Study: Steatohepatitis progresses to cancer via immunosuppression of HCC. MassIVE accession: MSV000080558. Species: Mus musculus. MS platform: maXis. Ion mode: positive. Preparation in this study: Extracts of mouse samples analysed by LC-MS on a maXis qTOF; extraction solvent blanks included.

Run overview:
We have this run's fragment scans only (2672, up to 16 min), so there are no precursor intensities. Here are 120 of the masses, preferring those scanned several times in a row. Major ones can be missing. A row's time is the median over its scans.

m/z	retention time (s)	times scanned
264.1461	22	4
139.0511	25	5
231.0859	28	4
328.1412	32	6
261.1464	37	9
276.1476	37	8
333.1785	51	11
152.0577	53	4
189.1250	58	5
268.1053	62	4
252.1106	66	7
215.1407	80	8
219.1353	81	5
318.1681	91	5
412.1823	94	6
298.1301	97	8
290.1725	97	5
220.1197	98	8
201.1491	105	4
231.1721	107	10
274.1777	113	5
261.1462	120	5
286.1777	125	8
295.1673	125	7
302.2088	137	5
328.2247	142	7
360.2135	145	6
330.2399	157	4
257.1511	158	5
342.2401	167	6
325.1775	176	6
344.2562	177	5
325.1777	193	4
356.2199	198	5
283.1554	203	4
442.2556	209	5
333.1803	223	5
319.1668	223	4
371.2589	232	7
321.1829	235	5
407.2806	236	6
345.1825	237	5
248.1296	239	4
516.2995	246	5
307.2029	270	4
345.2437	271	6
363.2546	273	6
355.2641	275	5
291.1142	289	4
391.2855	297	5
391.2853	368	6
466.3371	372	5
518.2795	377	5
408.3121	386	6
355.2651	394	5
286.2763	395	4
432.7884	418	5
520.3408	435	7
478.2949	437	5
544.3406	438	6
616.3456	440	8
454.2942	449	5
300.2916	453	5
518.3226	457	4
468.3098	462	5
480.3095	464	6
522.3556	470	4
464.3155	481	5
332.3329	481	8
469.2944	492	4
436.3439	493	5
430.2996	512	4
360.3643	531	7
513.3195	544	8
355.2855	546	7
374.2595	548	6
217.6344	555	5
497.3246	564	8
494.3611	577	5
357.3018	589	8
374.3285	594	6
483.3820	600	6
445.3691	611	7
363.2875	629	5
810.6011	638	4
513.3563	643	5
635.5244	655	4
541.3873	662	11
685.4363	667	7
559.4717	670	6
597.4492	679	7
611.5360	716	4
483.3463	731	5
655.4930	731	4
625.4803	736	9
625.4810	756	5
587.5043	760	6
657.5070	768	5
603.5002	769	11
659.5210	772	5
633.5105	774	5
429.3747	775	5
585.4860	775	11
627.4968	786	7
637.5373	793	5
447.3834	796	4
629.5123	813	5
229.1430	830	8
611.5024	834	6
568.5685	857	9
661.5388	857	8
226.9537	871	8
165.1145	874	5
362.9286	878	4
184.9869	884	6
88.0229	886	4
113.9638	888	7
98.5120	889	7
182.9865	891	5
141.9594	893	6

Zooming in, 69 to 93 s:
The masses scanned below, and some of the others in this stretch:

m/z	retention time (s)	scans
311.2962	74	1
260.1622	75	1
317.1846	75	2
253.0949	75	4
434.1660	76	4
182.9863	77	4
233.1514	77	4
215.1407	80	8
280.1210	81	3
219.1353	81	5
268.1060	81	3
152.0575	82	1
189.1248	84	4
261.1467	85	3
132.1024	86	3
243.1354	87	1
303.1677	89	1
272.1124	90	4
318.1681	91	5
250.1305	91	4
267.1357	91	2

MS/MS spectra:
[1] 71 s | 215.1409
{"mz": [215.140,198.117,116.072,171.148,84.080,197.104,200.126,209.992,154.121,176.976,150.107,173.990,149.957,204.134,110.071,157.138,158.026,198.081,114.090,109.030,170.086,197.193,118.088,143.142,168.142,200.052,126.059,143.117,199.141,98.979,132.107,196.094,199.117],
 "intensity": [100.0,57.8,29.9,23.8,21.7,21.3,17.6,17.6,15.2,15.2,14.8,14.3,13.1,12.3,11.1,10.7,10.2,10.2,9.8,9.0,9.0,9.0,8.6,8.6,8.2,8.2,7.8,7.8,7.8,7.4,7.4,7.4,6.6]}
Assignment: Ion formula C10H19N2O3+; adduct and structure open. A better scan would help confirm this.

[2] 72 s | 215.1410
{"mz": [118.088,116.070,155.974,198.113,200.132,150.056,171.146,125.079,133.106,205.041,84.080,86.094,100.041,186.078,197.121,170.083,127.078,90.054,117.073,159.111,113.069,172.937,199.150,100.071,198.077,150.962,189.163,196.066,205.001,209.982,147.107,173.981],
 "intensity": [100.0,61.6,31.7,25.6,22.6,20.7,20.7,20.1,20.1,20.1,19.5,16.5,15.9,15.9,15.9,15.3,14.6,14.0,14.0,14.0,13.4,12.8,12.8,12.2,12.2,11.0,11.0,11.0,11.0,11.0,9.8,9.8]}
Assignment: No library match. Formula: undetermined. Precursor loses NH3 to 198.113, C2H7N to 170.083. Low-mass fragments fit 127.078 C7H11O2+, 118.088 C5H12NO2+, 116.070 C5H10NO2+, 100.041 C4H6NO2+.

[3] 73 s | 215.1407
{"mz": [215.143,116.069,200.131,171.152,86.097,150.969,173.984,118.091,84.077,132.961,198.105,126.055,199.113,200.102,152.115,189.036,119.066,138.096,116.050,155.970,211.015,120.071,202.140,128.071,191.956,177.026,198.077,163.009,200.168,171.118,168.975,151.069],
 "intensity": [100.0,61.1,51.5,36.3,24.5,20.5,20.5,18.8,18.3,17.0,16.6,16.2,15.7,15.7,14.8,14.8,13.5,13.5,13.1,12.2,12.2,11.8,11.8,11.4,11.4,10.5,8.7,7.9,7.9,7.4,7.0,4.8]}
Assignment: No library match. Formula: undetermined. Precursor loses CO2 to 171.152, C5H7NO3 to 86.097. Low-mass fragments fit 86.097 C5H12N+. Commonly read as 86.097 (leucine or isoleucine immonium), though other structures fit.

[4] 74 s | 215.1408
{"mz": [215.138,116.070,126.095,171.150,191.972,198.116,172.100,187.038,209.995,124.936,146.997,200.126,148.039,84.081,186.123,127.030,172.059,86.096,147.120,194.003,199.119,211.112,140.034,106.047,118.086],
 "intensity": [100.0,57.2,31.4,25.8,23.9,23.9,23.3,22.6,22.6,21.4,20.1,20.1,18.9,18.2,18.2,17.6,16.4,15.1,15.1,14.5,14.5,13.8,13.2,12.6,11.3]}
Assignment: Ion formula C10H19N2O3+; adduct and structure open. A better scan would help confirm this.

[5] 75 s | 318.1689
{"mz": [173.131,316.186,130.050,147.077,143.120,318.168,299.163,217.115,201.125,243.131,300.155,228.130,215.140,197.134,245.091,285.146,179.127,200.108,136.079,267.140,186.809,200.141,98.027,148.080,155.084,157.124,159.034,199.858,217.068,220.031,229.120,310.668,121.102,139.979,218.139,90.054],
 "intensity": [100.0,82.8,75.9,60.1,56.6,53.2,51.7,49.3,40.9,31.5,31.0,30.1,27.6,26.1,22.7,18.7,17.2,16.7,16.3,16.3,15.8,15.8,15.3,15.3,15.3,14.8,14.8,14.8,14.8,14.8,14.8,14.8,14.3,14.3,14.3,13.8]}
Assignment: Tentative composition C13H24N3O6+. A better scan would help confirm this.

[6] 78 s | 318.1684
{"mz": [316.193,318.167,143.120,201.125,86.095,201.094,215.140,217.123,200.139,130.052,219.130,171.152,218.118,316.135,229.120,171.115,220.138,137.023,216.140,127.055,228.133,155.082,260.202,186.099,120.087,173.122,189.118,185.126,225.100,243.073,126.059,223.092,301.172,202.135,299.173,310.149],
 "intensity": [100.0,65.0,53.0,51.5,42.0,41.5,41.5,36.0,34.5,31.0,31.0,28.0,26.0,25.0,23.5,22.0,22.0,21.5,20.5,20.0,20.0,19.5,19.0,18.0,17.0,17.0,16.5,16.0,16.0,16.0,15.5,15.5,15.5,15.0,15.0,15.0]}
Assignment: Ion C13H24N3O6+, likely [M+H]+ of C13H23N3O6; structure open. A better scan would help confirm this. Confidence 0.91.
Peak assignments: 86.095: C5H12N+; 127.055: C10H7+; 137.023: C7H5O3+; 143.120: C7H15N2O+; 155.082: C7H11N2O2+; 171.115: C8H15N2O2+; 200.139: C9H18N3O2+; 201.125: C9H17N2O3+; 202.135: C12H16N3+; 215.140: C10H19N2O3+; 223.092: C7H15N2O6+ (C6H9N lost); 228.133: C10H18N3O3+ (C3H6O3 lost); 229.120: C10H17N2O4+ (C3H7NO2 lost); 318.167: C13H24N3O6+ precursor

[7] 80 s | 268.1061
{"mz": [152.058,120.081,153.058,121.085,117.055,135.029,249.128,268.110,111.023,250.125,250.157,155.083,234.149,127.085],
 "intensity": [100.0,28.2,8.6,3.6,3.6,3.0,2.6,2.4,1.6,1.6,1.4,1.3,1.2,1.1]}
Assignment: [M+H]+ of C10H13N5O4; best candidate, uncertain: 2'-Deoxyguanosine, N=c1nc(O)c2ncn(C3CC(O)C(CO)O3)c2[nH]1. Confidence 0.59. Likely class: Purine nucleosides.
Structure candidates for C10H13N5O4 [M+H]+, most likely first: 2'-Deoxyguanosine, N=c1nc(O)c2ncn(C3CC(O)C(CO)O3)c2[nH]1 (59%); Nc1nc(=O)c2ncn(C3OC(CO)CC3O)c2[nH]1 (4%); none of these (37%)
Peak assignments: 120.081: C8H10N+; 152.058: C5H6N5O+

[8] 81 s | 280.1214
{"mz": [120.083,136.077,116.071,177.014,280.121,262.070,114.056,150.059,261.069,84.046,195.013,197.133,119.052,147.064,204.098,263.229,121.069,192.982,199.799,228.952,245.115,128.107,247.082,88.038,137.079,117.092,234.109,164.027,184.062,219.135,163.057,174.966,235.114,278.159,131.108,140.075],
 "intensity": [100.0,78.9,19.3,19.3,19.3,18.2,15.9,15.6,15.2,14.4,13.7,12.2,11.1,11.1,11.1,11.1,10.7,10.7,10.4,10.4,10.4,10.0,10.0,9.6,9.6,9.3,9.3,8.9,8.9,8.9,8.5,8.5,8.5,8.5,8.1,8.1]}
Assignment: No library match. Candidate ion formulas, none certain: C11H22NO5S+ 0.08. Low-mass fragments fit 116.071 C5H10NO2+, 114.056 C5H8NO2+, 84.046 C4H6NO+.

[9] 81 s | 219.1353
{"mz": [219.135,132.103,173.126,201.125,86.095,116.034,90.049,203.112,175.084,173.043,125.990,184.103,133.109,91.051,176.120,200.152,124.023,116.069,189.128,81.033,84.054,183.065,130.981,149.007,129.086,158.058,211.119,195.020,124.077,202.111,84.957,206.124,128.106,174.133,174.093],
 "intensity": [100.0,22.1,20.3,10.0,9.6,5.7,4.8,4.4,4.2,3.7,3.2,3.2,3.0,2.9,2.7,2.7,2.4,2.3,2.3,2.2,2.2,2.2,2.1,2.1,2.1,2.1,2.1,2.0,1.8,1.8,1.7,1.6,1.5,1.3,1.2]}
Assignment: Ion C9H19N2O4+, likely [M+H]+ of C9H18N2O4; structure open.

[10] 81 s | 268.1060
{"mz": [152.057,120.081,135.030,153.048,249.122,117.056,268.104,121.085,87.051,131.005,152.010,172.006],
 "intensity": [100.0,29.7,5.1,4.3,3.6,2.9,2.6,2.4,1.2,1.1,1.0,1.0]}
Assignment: [M+H]+ of C10H13N5O4; best candidate, uncertain: 2'-Deoxyguanosine, N=c1nc(O)c2ncn(C3CC(O)C(CO)O3)c2[nH]1. Confidence 0.58. Likely class: Purine nucleosides.
Structure candidates for C10H13N5O4 [M+H]+, most likely first: 2'-Deoxyguanosine, N=c1nc(O)c2ncn(C3CC(O)C(CO)O3)c2[nH]1 (58%); Nc1nc(=O)c2ncn(C3OC(CO)CC3O)c2[nH]1 (4%); none of these (38%)
Peak assignments: 120.081: C8H10N+; 135.030: C5H3N4O+; 152.057: C5H6N5O+; 268.104: C10H14N5O4+ precursor

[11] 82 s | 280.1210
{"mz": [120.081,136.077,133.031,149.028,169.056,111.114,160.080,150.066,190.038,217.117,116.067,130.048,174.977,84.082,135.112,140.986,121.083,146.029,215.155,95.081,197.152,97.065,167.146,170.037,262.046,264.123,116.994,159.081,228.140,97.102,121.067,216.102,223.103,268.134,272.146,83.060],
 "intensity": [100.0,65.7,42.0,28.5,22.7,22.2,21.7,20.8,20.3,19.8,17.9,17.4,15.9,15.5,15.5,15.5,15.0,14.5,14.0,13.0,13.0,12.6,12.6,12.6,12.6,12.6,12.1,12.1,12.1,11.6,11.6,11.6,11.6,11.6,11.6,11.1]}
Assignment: Tentative composition C14H18NO5+. A better scan would help confirm this.

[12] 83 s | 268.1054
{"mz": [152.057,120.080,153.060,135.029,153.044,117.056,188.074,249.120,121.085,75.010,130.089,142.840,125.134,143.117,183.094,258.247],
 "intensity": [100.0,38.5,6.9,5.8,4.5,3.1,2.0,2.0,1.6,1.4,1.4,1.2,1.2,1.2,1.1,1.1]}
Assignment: [M+H]+ of C10H13N5O4; best candidate, uncertain: 2'-Deoxyguanosine, N=c1nc(O)c2ncn(C3CC(O)C(CO)O3)c2[nH]1. Confidence 0.59. Likely class: Purine nucleosides.
Structure candidates for C10H13N5O4 [M+H]+, most likely first: 2'-Deoxyguanosine, N=c1nc(O)c2ncn(C3CC(O)C(CO)O3)c2[nH]1 (59%); Nc1nc(=O)c2ncn(C3OC(CO)CC3O)c2[nH]1 (4%); none of these (37%)
Peak assignments: 120.080: C8H10N+; 135.029: C5H3N4O+; 152.057: C5H6N5O+

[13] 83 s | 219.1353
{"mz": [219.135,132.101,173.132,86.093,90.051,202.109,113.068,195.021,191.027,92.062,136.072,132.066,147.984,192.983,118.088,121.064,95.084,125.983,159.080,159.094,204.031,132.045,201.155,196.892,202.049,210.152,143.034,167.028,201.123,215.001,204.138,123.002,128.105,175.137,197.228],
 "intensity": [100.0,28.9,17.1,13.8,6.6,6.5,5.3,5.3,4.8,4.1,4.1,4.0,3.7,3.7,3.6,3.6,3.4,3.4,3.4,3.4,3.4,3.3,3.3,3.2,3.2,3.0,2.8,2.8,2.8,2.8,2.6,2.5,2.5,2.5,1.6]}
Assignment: [M+H]+ of C9H18N2O4; a weak lead is Serylleucine, CC(C)CC(NC(=O)C(N)CO)C(=O)O or something close to it.

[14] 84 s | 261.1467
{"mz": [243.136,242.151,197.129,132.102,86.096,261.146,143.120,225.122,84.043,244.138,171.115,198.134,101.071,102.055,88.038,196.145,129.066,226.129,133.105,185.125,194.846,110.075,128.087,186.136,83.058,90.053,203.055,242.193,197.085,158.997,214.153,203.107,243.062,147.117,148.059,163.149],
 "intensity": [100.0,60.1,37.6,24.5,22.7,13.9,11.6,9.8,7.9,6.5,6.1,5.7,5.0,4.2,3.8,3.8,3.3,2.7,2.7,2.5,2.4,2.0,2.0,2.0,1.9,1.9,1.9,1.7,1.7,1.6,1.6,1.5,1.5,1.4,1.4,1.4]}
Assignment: [M+H]+ of C11H20N2O5; a weak lead is Glu-Leu, CC(C)CC(NC(=O)C(N)CCC(=O)O)C(=O)O or something close to it. Confidence 0.50. Likely class: Carboxylic acids and derivatives.
Structure candidates for C11H20N2O5 [M+H]+, most likely first: Glu-Leu, CC(C)CC(NC(=O)C(N)CCC(=O)O)C(=O)O (18%); glutamylisoleucine, CCC(C)C(NC(=O)C(N)CCC(=O)O)C(=O)O (14%); gamma-Glutamylleucine, CC(C)CC(NC(=O)CCC(N)C(=O)O)C(=O)O (5%); none of these (63%)
Peak assignments: 84.043: C4H6NO+; 86.096: C5H12N+; 101.071: C4H9N2O+; 102.055: C4H8NO2+; 132.102: C6H14NO2+; 143.120: C7H15N2O+; 171.115: C8H15N2O2+ (C3H6O3 lost); 197.129: C10H17N2O2+ (CH2O2 + H2O lost); 225.122: C11H17N2O3+ (2 H2O lost); 243.136: C11H19N2O4+ (H2O lost); 261.146: C11H21N2O5+ precursor

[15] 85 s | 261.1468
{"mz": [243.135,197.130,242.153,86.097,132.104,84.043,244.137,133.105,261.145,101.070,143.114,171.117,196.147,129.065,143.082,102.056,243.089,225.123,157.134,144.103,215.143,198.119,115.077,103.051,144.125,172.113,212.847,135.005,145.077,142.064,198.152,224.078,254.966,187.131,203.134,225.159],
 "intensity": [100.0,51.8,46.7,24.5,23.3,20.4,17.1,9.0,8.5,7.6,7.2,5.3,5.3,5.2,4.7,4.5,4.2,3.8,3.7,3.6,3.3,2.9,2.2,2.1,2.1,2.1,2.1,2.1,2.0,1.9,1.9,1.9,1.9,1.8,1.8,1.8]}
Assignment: [M+H]+ of C11H20N2O5; a weak lead is Glu-Leu, CC(C)CC(NC(=O)C(N)CCC(=O)O)C(=O)O or something close to it. Confidence 0.50. Likely class: Carboxylic acids and derivatives.
Structure candidates for C11H20N2O5 [M+H]+, most likely first: Glu-Leu, CC(C)CC(NC(=O)C(N)CCC(=O)O)C(=O)O (17%); glutamylisoleucine, CCC(C)C(NC(=O)C(N)CCC(=O)O)C(=O)O (14%); gamma-Glutamylleucine, CC(C)CC(NC(=O)CCC(N)C(=O)O)C(=O)O (5%); none of these (64%)
Peak assignments: 84.043: C4H6NO+; 86.097: C5H12N+; 101.070: C4H9N2O+; 102.056: C4H8NO2+; 129.065: C5H9N2O2+; 132.104: C6H14NO2+; 143.082: C6H11N2O2+; 197.130: C10H17N2O2+ (CH2O2 + H2O lost); 243.135: C11H19N2O4+ (H2O lost); 261.145: C11H21N2O5+ precursor

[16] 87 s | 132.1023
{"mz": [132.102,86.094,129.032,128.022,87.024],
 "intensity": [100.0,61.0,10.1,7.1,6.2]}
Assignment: Ion formula C6H14NO2+; adduct and structure open. May be an in-source fragment.

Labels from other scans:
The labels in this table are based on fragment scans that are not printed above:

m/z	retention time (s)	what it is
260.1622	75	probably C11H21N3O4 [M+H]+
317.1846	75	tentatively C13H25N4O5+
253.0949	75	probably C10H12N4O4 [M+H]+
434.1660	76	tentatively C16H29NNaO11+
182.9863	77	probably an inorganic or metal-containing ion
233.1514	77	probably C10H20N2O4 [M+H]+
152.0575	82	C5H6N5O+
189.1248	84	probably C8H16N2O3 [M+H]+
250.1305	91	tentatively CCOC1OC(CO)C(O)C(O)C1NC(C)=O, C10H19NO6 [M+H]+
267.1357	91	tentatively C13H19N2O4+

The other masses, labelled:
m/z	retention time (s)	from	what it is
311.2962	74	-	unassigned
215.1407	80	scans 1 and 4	probably C10H19N2O3+
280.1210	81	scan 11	tentatively C14H18NO5+
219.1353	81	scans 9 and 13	tentatively Serylleucine or an isomer, C9H18N2O4 [M+H]+
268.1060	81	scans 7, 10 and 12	tentatively 2'-Deoxyguanosine, C10H13N5O4 [M+H]+
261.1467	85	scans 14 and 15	tentatively Glu-Leu or an isomer, C11H20N2O5 [M+H]+
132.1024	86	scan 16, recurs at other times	probably C6H14NO2+ (perhaps background, or a peak's tail)
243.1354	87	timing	probably [M+H-H2O]+ of the molecule that gives 261.1467 (tentatively Glu-Leu or an isomer)
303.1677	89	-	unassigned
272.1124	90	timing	probably [M+Na]+ of the molecule that gives 250.1305 (tentatively CCOC1OC(CO)C(O)C(O)C1NC(C)=O)
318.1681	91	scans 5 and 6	probably C13H23N3O6 [M+H]+

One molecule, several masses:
- At 85 s, 2 masses probably come from one molecule, tentatively Glu-Leu or an isomer (C11H20N2O5): 261.1467 [M+H]+ and 243.1354 [M+H-H2O]+.
- At 91 s, 2 masses probably come from one molecule, tentatively CCOC1OC(CO)C(O)C(O)C1NC(C)=O (C10H19NO6): 250.1305 [M+H]+ and 272.1124 [M+Na]+.